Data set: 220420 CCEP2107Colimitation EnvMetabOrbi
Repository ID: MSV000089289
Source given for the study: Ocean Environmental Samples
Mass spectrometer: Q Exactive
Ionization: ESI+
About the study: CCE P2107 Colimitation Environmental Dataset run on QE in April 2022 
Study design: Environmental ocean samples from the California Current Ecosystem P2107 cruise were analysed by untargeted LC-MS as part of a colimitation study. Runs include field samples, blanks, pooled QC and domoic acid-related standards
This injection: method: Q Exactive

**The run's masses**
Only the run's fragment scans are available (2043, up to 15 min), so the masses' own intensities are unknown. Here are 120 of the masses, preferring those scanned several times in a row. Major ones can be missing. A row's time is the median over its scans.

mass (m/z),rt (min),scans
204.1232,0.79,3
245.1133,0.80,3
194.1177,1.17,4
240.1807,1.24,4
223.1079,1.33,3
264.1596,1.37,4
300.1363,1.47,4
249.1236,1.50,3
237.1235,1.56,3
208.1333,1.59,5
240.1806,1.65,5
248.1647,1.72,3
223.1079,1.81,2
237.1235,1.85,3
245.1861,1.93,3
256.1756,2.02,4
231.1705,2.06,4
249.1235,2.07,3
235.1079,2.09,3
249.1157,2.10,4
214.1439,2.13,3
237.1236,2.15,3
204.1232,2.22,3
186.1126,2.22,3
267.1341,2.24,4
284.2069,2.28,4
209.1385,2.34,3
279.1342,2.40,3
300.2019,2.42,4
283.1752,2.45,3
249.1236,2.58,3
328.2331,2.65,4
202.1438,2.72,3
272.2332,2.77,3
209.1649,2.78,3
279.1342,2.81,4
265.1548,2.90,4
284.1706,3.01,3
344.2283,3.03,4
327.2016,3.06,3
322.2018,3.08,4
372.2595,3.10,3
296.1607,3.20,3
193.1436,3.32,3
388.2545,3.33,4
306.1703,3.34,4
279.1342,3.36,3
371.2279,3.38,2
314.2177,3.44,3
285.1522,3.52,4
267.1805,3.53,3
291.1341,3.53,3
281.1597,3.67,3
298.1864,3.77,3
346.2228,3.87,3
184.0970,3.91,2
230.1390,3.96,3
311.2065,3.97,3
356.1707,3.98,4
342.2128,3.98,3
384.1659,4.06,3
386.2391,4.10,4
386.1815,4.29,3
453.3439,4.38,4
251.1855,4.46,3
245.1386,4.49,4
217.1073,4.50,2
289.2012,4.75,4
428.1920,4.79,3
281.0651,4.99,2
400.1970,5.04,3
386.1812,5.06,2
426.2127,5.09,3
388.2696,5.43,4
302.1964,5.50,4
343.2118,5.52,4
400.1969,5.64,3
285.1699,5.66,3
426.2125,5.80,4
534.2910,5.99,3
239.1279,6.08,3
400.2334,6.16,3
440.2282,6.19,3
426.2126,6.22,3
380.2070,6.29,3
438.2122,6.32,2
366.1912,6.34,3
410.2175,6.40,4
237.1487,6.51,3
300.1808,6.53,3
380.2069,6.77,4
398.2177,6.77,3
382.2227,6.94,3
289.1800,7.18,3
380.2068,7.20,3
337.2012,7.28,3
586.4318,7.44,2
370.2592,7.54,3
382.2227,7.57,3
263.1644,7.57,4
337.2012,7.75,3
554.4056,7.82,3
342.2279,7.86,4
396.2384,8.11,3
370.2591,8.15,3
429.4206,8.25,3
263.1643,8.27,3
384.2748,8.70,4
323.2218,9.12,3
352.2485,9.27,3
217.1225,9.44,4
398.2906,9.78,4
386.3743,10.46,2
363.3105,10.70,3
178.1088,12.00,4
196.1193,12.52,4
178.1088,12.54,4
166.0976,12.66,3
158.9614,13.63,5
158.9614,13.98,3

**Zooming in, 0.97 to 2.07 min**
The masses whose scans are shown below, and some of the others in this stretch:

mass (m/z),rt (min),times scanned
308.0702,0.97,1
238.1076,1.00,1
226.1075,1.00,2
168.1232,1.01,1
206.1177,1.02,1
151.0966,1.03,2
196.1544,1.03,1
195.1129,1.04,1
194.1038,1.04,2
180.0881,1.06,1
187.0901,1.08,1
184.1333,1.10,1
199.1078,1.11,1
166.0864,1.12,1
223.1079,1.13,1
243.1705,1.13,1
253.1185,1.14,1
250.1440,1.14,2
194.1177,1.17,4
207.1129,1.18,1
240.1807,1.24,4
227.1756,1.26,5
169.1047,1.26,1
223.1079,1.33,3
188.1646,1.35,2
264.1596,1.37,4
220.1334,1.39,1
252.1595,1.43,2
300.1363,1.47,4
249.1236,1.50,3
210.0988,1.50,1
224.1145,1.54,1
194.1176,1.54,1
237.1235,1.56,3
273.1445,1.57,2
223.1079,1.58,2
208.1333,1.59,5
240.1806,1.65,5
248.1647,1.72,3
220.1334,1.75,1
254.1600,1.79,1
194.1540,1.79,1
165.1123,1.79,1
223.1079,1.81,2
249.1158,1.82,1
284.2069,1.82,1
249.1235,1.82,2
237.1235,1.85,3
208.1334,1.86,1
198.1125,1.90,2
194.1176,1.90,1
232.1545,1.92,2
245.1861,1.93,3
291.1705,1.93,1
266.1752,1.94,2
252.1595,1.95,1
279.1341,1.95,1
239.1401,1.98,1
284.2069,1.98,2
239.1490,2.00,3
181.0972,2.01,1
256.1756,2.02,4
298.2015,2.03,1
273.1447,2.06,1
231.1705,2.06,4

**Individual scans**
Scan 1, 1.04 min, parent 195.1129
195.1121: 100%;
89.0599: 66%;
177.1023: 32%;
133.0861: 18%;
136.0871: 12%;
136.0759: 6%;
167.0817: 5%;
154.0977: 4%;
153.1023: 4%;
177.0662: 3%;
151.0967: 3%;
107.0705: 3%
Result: Composition C10H15N2O2+; not identified further.
Peak formulas, by exact mass: 136.0759 C8H10NO+ (loss of C2H5NO); 153.1023 C8H13N2O+ (loss of C2H2O); 167.0817 C8H11N2O2+ (loss of C2H4); 177.1023 C10H13N2O+ (loss of H2O); 195.1121 precursor
Structure candidates for C10H14N2O2 [M+H]+, most likely first: Laccarin, CC(O)=C1C(O)=NC2C1=NCCC2C 0.12; none of these 0.88

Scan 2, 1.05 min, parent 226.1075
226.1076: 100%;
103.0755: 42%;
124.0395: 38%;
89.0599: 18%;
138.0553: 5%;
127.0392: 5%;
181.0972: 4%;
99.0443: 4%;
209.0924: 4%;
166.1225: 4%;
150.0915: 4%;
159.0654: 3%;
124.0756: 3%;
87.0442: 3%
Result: Composition C11H16NO4+; not identified further.
Peak formulas, by exact mass: 87.0442 C4H7O2+ (loss of C7H9NO2); 89.0599 C4H9O2+ (loss of C7H7NO2); 99.0443 C5H7O2+ (loss of C6H9NO2); 103.0755 C5H11O2+ (loss of C6H5NO2); 124.0395 C6H6NO2+ (loss of C5H10O2); 124.0756 C7H10NO+ (loss of C4H6O3); 127.0392 C6H7O3+ (loss of C5H9NO); 138.0553 C7H8NO2+ (loss of C4H8O2); 150.0915 C9H12NO+ (loss of C2H4O3); 159.0654 C7H11O4+ (loss of C4H5N); 226.1076 precursor

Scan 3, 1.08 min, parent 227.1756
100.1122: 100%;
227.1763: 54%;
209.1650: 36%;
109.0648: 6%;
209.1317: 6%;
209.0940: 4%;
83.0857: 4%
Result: Composition C12H23N2O2+; not identified further.
Peak formulas, by exact mass: 83.0857 C6H11+ (loss of C6H12N2O2); 100.1122 C6H14N+ (loss of C6H9NO2); 109.0648 C7H9O+ (loss of C5H14N2O); 209.1650 C12H21N2O+ (loss of H2O); 227.1763 precursor

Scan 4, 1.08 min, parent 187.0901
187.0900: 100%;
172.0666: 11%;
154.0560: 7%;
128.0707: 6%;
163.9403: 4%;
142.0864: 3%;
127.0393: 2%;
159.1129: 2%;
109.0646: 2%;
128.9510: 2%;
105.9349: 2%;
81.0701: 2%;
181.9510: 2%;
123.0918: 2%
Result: Low-mass fragments fit 123.0918 C7H11N2+, 109.0646 C7H9O+, 81.0701 C6H9+.

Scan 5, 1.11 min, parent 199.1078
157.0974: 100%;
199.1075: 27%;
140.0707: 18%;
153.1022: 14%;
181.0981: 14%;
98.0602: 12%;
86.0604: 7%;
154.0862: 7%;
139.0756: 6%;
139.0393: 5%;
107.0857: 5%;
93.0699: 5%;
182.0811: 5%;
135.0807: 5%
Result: Composition C9H15N2O3+; not identified further.
Peak formulas, by exact mass: 86.0604 C4H8NO+ (loss of C5H7NO2); 93.0699 C7H9+ (loss of C2H6N2O3); 98.0602 C5H8NO+ (loss of C4H7NO2); 107.0857 C8H11+ (loss of CH4N2O3); 139.0393 C7H7O3+ (loss of C2H8N2); 139.0756 C8H11O2+ (loss of CH4N2O); 140.0707 C7H10NO2+ (loss of C2H5NO); 153.1022 C8H13N2O+ (loss of CH2O2); 154.0862 C8H12NO2+ (loss of CH3NO); 157.0974 C7H13N2O2+ (loss of C2H2O); 181.0981 C9H13N2O2+ (loss of H2O); 182.0811 C9H12NO3+ (loss of NH3); 199.1075 precursor

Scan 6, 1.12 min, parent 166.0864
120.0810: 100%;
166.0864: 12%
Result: C9H11NO2, seen as [M+H]+; assigned to Phenylalanine, NC(Cc1ccccc1)C(=O)O. Class: Carboxylic acids and derivatives.
Peak formulas, by exact mass: 120.0810 C8H10N+ phenylalanine immonium; 166.0864 precursor
Structure candidates for C9H11NO2 [M+H]+, most likely first: Phenylalanine, NC(Cc1ccccc1)C(=O)O 0.93; none of these 0.07

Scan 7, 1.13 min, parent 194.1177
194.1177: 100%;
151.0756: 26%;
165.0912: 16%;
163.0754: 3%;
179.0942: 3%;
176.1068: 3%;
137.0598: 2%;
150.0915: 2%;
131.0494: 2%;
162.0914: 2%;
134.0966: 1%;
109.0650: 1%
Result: Likely formula C11H15NO2 ([M+H]+, ion C11H16NO2+). Class: Tetrahydroisoquinolines.
Peak formulas, by exact mass: 109.0650 C7H9O+ (loss of C4H7NO); 131.0494 C9H7O+; 134.0966 C9H12N+ (loss of C2H4O2); 137.0598 C8H9O2+ (loss of C3H7N); 150.0915 C9H12NO+ (loss of C2H4O); 151.0756 C9H11O2+ (loss of C2H5N); 162.0914 C10H12NO+ (loss of CH4O); 163.0754 C10H11O2+ (loss of CH5N); 165.0912 C10H13O2+ (loss of CH3N); 176.1068 C11H14NO+ (loss of H2O); 179.0942 C10H13NO2+•; 194.1177 precursor
Structure candidates for C11H15NO2 [M+H]+, most likely first: 7-methoxy-2-methyl-3,4-dihydro-1H-isoquinolin-6-ol, COc1cc2c(cc1O)CCN(C)C2 0.23; Corypalline, COc1cc2c(cc1O)CN(C)CC2 0.15; 5-methoxy-2-methyl-3,4-dihydro-1H-isoquinolin-7-ol, COc1cc(O)cc2c1CCN(C)C2 0.06; n-methylsalsolinol, CC1c2cc(O)c(O)cc2CCN1C 0.04; none of these 0.52

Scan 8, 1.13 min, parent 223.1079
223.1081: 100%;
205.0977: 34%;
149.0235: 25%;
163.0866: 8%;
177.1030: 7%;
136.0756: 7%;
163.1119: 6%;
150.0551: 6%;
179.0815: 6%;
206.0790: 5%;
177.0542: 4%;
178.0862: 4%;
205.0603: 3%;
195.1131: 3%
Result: Composition C11H15N2O3+; not identified further.
Peak formulas, by exact mass: 136.0756 C8H10NO+ (loss of C3H5NO2); 149.0235 C8H5O3+ (loss of C3H10N2); 150.0551 C8H8NO2+ (loss of C3H7NO); 163.0866 C9H11N2O+ (loss of C2H4O2); 177.0542 C10H9O3+ (loss of CH6N2); 177.1030 C10H13N2O+ (loss of CH2O2); 178.0862 C10H12NO2+ (loss of CH3NO); 179.0815 C9H11N2O2+ (loss of C2H4O); 195.1131 C10H15N2O2+ (loss of CO); 205.0977 C11H13N2O2+ (loss of H2O); 223.1081 precursor

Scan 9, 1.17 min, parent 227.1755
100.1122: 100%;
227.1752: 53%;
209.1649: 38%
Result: Composition C12H23N2O2+; not identified further.
Peak formulas, by exact mass: 100.1122 C6H14N+ (loss of C6H9NO2); 209.1649 C12H21N2O+ (loss of H2O); 227.1752 precursor

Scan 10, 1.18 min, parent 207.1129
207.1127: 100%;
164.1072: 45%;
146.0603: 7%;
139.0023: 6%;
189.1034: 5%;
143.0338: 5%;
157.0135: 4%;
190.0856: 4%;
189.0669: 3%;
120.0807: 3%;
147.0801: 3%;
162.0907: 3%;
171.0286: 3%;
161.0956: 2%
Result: Likely formula C11H14N2O2 ([M+H]+, ion C11H15N2O2+).
Peak formulas, by exact mass: 120.0807 C8H10N+ (loss of C3H5NO2); 146.0603 C9H8NO+ (loss of C2H7NO); 147.0801 C10H11O+ (loss of CH4N2O); 162.0907 C10H12NO+ (loss of CH3NO); 164.1072 C10H14NO+ (loss of HNCO); 189.1034 C11H13N2O+ (loss of H2O); 190.0856 C11H12NO2+ (loss of NH3); 207.1127 precursor

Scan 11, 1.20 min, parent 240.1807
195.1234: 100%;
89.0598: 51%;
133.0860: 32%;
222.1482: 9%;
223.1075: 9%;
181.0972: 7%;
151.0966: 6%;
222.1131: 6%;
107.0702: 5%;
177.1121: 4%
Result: Likely formula C10H22O5 ([M+NH4]+, ion C10H26NO5+). Class: Organooxygen compounds.
Peak formulas, by exact mass: 89.0598 C4H9O2+; 107.0702 C4H11O3+ (loss of C6H15NO2); 151.0966 C6H15O4+ (loss of C4H11NO); 177.1121 C8H17O4+; 195.1234 C8H19O5+ (loss of C2H7N)
Structure candidates for C10H22O5 [M+NH4]+, most likely first: 3,6,9,12-Tetraoxatetradecan-1-ol, CCOCCOCCOCCOCCO 0.43; none of these 0.57

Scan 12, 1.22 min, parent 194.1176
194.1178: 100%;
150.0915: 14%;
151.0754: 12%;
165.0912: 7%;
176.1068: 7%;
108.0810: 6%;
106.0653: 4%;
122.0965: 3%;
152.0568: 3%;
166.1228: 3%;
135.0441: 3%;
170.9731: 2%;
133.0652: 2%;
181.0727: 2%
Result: Likely formula C11H15NO2 ([M+H]+, ion C11H16NO2+).
Peak formulas, by exact mass: 106.0653 C7H8N+ (loss of C4H8O2); 108.0810 C7H10N+ (loss of C4H6O2); 122.0965 C8H12N+ (loss of C3H4O2); 133.0652 C9H9O+ (loss of C2H7NO); 135.0441 C8H7O2+ (loss of C3H9N); 150.0915 C9H12NO+ (loss of C2H4O); 151.0754 C9H11O2+ (loss of C2H5N); 165.0912 C10H13O2+ (loss of CH3N); 166.1228 C10H16NO+ (loss of CO); 176.1068 C11H14NO+ (loss of H2O); 194.1178 precursor

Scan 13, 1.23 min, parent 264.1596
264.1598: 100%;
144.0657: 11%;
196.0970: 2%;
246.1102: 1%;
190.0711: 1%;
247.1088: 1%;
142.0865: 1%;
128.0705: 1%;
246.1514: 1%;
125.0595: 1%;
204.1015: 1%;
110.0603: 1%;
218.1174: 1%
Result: Likely formula C15H21NO3 ([M+H]+, ion C15H22NO3+).
Peak formulas, by exact mass: 110.0603 C6H8NO+ (loss of C9H14O2); 125.0595 C7H9O2+ (loss of C8H13NO); 128.0705 C6H10NO2+ (loss of C9H12O); 142.0865 C7H12NO2+ (loss of C8H10O); 144.0657 C6H10NO3+ (loss of C9H12); 196.0970 C10H14NO3+ (loss of C5H8); 204.1015 C12H14NO2+ (loss of C3H8O); 218.1174 C13H16NO2+ (loss of C2H6O); 264.1598 precursor

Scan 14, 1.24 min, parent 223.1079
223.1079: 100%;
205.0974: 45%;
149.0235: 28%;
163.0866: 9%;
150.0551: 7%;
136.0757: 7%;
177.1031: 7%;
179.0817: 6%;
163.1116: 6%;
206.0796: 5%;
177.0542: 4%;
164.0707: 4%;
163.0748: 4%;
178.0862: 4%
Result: Composition C11H15N2O3+; not identified further.
Peak formulas, by exact mass: 136.0757 C8H10NO+ (loss of C3H5NO2); 149.0235 C8H5O3+ (loss of C3H10N2); 150.0551 C8H8NO2+ (loss of C3H7NO); 163.0748 C10H11O2+ (loss of CH4N2O); 163.0866 C9H11N2O+ (loss of C2H4O2); 164.0707 C9H10NO2+ (loss of C2H5NO); 177.0542 C10H9O3+ (loss of CH6N2); 177.1031 C10H13N2O+ (loss of CH2O2); 178.0862 C10H12NO2+ (loss of CH3NO); 179.0817 C9H11N2O2+ (loss of C2H4O); 205.0974 C11H13N2O2+ (loss of H2O); 223.1079 precursor

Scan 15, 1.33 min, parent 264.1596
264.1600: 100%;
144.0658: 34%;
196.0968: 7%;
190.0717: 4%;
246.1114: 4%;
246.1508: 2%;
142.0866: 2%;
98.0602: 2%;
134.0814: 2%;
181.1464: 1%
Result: Likely formula C15H21NO3 ([M+H]+, ion C15H22NO3+).
Peak formulas, by exact mass: 98.0602 C5H8NO+ (loss of C10H14O2); 134.0814 C5H12NO3+ (loss of C10H10); 142.0866 C7H12NO2+ (loss of C8H10O); 144.0658 C6H10NO3+ (loss of C9H12); 196.0968 C10H14NO3+ (loss of C5H8); 264.1600 precursor

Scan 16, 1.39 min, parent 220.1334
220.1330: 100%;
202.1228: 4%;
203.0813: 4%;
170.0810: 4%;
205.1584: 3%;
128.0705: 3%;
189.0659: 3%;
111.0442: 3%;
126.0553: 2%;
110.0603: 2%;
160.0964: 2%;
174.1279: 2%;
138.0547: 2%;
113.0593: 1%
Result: Ion formula probably C13H18NO2+.
Peak formulas, by exact mass: 110.0603 C6H8NO+ (loss of C7H10O); 111.0442 C6H7O2+ (loss of C7H11N); 113.0593 C6H9O2+ (loss of C7H9N); 126.0553 C6H8NO2+ (loss of C7H10); 128.0705 C6H10NO2+ (loss of C7H8); 138.0547 C7H8NO2+ (loss of C6H10); 174.1279 C12H16N+ (loss of CH2O2); 202.1228 C13H16NO+ (loss of H2O); 220.1330 precursor

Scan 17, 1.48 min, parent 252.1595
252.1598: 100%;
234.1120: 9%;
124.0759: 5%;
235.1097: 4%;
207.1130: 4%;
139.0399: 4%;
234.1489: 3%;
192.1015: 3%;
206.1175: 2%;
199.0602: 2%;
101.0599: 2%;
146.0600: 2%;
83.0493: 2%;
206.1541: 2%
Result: Ion formula probably C14H22NO3+.
Peak formulas, by exact mass: 83.0493 C5H7O+ (loss of C9H15NO2); 101.0599 C5H9O2+ (loss of C9H13NO); 124.0759 C7H10NO+ (loss of C7H12O2); 139.0399 C7H7O3+ (loss of C7H15N); 192.1015 C11H14NO2+ (loss of C3H8O); 206.1175 C12H16NO2+ (loss of C2H6O); 206.1541 C13H20NO+ (loss of CH2O2); 234.1489 C14H20NO2+ (loss of H2O); 252.1598 precursor

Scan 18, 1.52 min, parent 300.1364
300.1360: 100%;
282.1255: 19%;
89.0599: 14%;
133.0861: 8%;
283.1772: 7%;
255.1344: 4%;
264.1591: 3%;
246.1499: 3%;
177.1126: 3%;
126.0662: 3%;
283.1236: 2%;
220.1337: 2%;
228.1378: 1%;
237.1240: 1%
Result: Neutral losses: H2O to 282.1255. Low-mass fragments fit 89.0599 C4H9O2+. Often a marker: 89.0599 (polyethylene glycol unit); isomers are possible. Tentative formulas, best first: C14H23NO4P+ 0.85; C15H23ClNO3+ 0.08. Top candidate: [M+H]+ of C14H22NO4P.

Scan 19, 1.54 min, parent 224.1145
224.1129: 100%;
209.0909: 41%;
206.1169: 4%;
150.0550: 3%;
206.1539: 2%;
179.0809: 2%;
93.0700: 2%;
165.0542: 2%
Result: Unassigned.

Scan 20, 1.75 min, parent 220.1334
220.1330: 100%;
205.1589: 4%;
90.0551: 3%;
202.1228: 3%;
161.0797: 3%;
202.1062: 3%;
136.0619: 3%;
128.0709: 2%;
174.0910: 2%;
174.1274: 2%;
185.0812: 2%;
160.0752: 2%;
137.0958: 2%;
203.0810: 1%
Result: Likely formula C13H17NO2 ([M+H]+, ion C13H18NO2+).
Peak formulas, by exact mass: 90.0551 C3H8NO2+ (loss of C10H10); 128.0709 C6H10NO2+ (loss of C7H8); 137.0958 C9H13O+ (loss of C4H5NO); 160.0752 C10H10NO+ (loss of C3H8O); 174.0910 C11H12NO+ (loss of C2H6O); 174.1274 C12H16N+ (loss of CH2O2); 202.1228 C13H16NO+ (loss of H2O); 220.1330 precursor

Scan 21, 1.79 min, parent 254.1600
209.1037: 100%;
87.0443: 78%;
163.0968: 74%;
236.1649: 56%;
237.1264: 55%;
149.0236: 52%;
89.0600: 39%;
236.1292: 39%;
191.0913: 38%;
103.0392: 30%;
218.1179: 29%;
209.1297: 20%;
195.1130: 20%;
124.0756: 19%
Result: Composition C10H24NO6+; not identified further. This scan alone may not settle the call.

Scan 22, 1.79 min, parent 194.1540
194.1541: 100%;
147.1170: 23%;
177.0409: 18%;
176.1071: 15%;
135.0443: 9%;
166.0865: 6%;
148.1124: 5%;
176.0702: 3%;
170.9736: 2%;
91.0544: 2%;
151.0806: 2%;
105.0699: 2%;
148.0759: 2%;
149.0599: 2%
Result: Likely formula C12H19NO ([M+H]+, ion C12H20NO+).

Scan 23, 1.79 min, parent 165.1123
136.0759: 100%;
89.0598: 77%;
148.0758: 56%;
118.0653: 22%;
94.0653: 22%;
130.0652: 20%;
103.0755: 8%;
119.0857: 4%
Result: Low-mass fragments fit 118.0653 C8H8N+, 103.0755 C5H11O2+, 94.0653 C6H8N+, 89.0598 C4H9O2+. Often a marker: 89.0598 (polyethylene glycol unit); isomers are possible.

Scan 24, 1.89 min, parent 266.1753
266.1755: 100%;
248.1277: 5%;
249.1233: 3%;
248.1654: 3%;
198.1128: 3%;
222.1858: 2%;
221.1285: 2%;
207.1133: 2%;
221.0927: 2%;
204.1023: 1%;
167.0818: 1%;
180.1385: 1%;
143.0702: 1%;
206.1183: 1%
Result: Ion formula probably C15H24NO3+.
Peak formulas, by exact mass: 143.0702 C7H11O3+ (loss of C8H13N); 180.1385 C11H18NO+ (loss of C4H6O2); 198.1128 C10H16NO3+ (loss of C5H8); 204.1023 C12H14NO2+; 206.1183 C12H16NO2+ (loss of C3H8O); 222.1858 C14H24NO+ (loss of CO2); 248.1654 C15H22NO2+ (loss of H2O); 266.1755 precursor

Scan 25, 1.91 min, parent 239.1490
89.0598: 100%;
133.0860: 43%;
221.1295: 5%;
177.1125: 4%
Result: Likely pentaethylene glycol, OCCOCCOCCOCCOCCO (C10H22O6, [M+H]+). Class: Organooxygen compounds.
Peak formulas, by exact mass: 89.0598 C4H9O2+ from *CCOCCO; 177.1125 C8H17O4+ from *CCOCCOCCOCCO
Structure candidates for C10H22O6 [M+H]+, most likely first: pentaethylene glycol, OCCOCCOCCOCCOCCO 0.90; none of these 0.10

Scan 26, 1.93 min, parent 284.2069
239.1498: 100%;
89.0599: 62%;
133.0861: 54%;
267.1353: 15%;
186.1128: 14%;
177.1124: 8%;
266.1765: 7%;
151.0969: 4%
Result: Likely formula C12H26O6 ([M+NH4]+, ion C12H30NO6+). Class: Organooxygen compounds.
Peak formulas, by exact mass: 89.0599 C4H9O2+; 151.0969 C6H15O4+ (loss of C6H15NO2); 186.1128 C9H16NO3+; 239.1498 C10H23O6+ (loss of C2H7N)
Structure candidates for C12H26O6 [M+NH4]+, most likely first: 3,6,9,12,15-Pentaoxaheptadecan-1-ol, CCOCCOCCOCCOCCOCCO 0.41; none of these 0.59

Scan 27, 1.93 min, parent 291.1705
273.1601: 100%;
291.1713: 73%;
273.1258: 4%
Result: Tentatively Procaterol, CCC(NC(C)C)C(O)c1ccc(O)c2nc(O)ccc12 or a related isomer (C16H22N2O3, [M+H]+).
Peak formulas, by exact mass: 273.1601 C16H21N2O2+ (loss of H2O); 291.1713 precursor
Structure candidates for C16H22N2O3 [M+H]+, most likely first: Procaterol, CCC(NC(C)C)C(O)c1ccc(O)c2nc(O)ccc12 0.39; CC1CC23NC4CCN2C(=O)CCC32C(CC(=O)C42)C1O (in silico) 0.03; none of these 0.58

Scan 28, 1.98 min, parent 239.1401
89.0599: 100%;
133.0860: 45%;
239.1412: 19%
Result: Likely formula C12H18N2O3 ([M+H]+, ion C12H19N2O3+).
Structure candidates for C12H18N2O3 [M+H]+, most likely first: Secobarbital, C=CCC1(C(C)CCC)C(O)=NC(=O)N=C1O 0.15; none of these 0.85

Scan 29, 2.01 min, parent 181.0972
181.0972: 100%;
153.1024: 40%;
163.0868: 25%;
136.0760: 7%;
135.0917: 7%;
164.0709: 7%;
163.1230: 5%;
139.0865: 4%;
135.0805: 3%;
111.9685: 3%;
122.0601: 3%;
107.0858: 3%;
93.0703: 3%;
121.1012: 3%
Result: Composition C9H13N2O2+; not identified further.
Peak formulas, by exact mass: 93.0703 C7H9+ (loss of C2H4N2O2); 107.0858 C8H11+ (loss of CH2N2O2); 122.0601 C7H8NO+ (loss of C2H5NO); 135.0917 C8H11N2+ (loss of CH2O2); 136.0760 C8H10NO+ (loss of CH3NO); 139.0865 C7H11N2O+ (loss of C2H2O); 153.1024 C8H13N2O+ (loss of CO); 163.0868 C9H11N2O+ (loss of H2O); 164.0709 C9H10NO2+ (loss of NH3); 181.0972 precursor

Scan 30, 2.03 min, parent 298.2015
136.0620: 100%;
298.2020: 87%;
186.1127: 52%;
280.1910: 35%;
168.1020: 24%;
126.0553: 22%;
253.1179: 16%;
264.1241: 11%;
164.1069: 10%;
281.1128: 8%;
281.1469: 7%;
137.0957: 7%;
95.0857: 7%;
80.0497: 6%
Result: Composition C16H28NO4+; not identified further.
Peak formulas, by exact mass: 80.0497 C5H6N+; 95.0857 C7H11+; 126.0553 C6H8NO2+ (loss of C10H20O2); 137.0957 C9H13O+ (loss of C7H15NO3); 164.1069 C10H14NO+ (loss of C6H14O3); 168.1020 C9H14NO2+ (loss of C7H14O2); 186.1127 C9H16NO3+ (loss of C7H12O); 280.1910 C16H26NO3+ (loss of H2O); 298.2020 precursor

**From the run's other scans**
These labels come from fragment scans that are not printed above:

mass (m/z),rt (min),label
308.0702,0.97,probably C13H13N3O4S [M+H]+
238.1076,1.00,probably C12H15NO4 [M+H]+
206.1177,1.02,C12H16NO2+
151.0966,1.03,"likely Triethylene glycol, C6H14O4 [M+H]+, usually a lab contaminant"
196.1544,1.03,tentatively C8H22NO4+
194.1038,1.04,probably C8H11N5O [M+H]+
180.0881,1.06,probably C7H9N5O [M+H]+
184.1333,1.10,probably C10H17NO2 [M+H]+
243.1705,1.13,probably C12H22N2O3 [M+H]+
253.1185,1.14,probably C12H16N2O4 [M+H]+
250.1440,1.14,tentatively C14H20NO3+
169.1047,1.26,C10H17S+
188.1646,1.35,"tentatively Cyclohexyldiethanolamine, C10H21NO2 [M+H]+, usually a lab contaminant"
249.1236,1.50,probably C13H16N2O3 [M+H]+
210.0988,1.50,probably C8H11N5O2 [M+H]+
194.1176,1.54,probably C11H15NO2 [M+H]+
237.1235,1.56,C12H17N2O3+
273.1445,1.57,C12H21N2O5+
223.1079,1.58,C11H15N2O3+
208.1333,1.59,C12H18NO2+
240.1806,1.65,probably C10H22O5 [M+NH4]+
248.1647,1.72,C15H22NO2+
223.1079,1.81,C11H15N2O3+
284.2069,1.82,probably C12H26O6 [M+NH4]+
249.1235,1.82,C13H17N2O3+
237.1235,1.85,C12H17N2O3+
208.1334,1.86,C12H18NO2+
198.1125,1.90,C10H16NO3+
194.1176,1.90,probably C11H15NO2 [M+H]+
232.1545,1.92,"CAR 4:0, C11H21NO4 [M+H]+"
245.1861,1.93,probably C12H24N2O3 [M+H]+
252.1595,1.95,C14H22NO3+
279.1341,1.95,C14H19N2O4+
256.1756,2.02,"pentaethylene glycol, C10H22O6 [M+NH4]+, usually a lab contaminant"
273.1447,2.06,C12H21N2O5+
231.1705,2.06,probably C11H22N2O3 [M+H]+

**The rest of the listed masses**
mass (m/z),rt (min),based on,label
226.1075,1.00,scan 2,C11H16NO4+
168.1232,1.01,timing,"probably [M+NH4]+ of the molecule that gives 151.0966 (likely Triethylene glycol), usually a lab contaminant"
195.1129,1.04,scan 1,C10H15N2O2+
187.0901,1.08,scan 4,unknown
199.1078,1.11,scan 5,C9H15N2O3+
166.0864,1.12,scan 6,"Phenylalanine, C9H11NO2 [M+H]+"
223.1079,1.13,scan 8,C11H15N2O3+
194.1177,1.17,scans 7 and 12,probably C11H15NO2 [M+H]+
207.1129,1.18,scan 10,probably C11H14N2O2 [M+H]+
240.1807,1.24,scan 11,probably C10H22O5 [M+NH4]+
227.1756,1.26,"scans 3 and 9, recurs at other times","C12H23N2O2+ (perhaps background, or a peak's tail)"
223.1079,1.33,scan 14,C11H15N2O3+
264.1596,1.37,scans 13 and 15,probably C15H21NO3 [M+H]+
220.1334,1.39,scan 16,tentatively C13H18NO2+
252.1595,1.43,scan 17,tentatively C14H22NO3+
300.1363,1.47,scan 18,unknown
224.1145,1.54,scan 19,unknown
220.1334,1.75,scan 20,probably C13H17NO2 [M+H]+
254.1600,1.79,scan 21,probably C10H24NO6+
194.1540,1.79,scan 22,probably C12H19NO [M+H]+
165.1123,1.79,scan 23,unknown
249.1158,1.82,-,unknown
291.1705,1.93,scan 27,"tentatively Procaterol or an isomer, C16H22N2O3 [M+H]+"
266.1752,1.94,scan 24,tentatively C15H24NO3+
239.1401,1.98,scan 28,probably C12H18N2O3 [M+H]+
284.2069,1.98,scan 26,probably C12H26O6 [M+NH4]+
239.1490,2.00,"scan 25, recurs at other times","likely pentaethylene glycol, C10H22O6 [M+H]+, usually a lab contaminant (perhaps background, or a peak's tail)"
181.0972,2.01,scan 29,C9H13N2O2+
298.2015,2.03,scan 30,C16H28NO4+

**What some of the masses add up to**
- At 1.03 min, 2 masses probably come from one molecule, likely Triethylene glycol (C6H14O4), usually a lab contaminant: 151.0966 [M+H]+ and 168.1232 [M+NH4]+.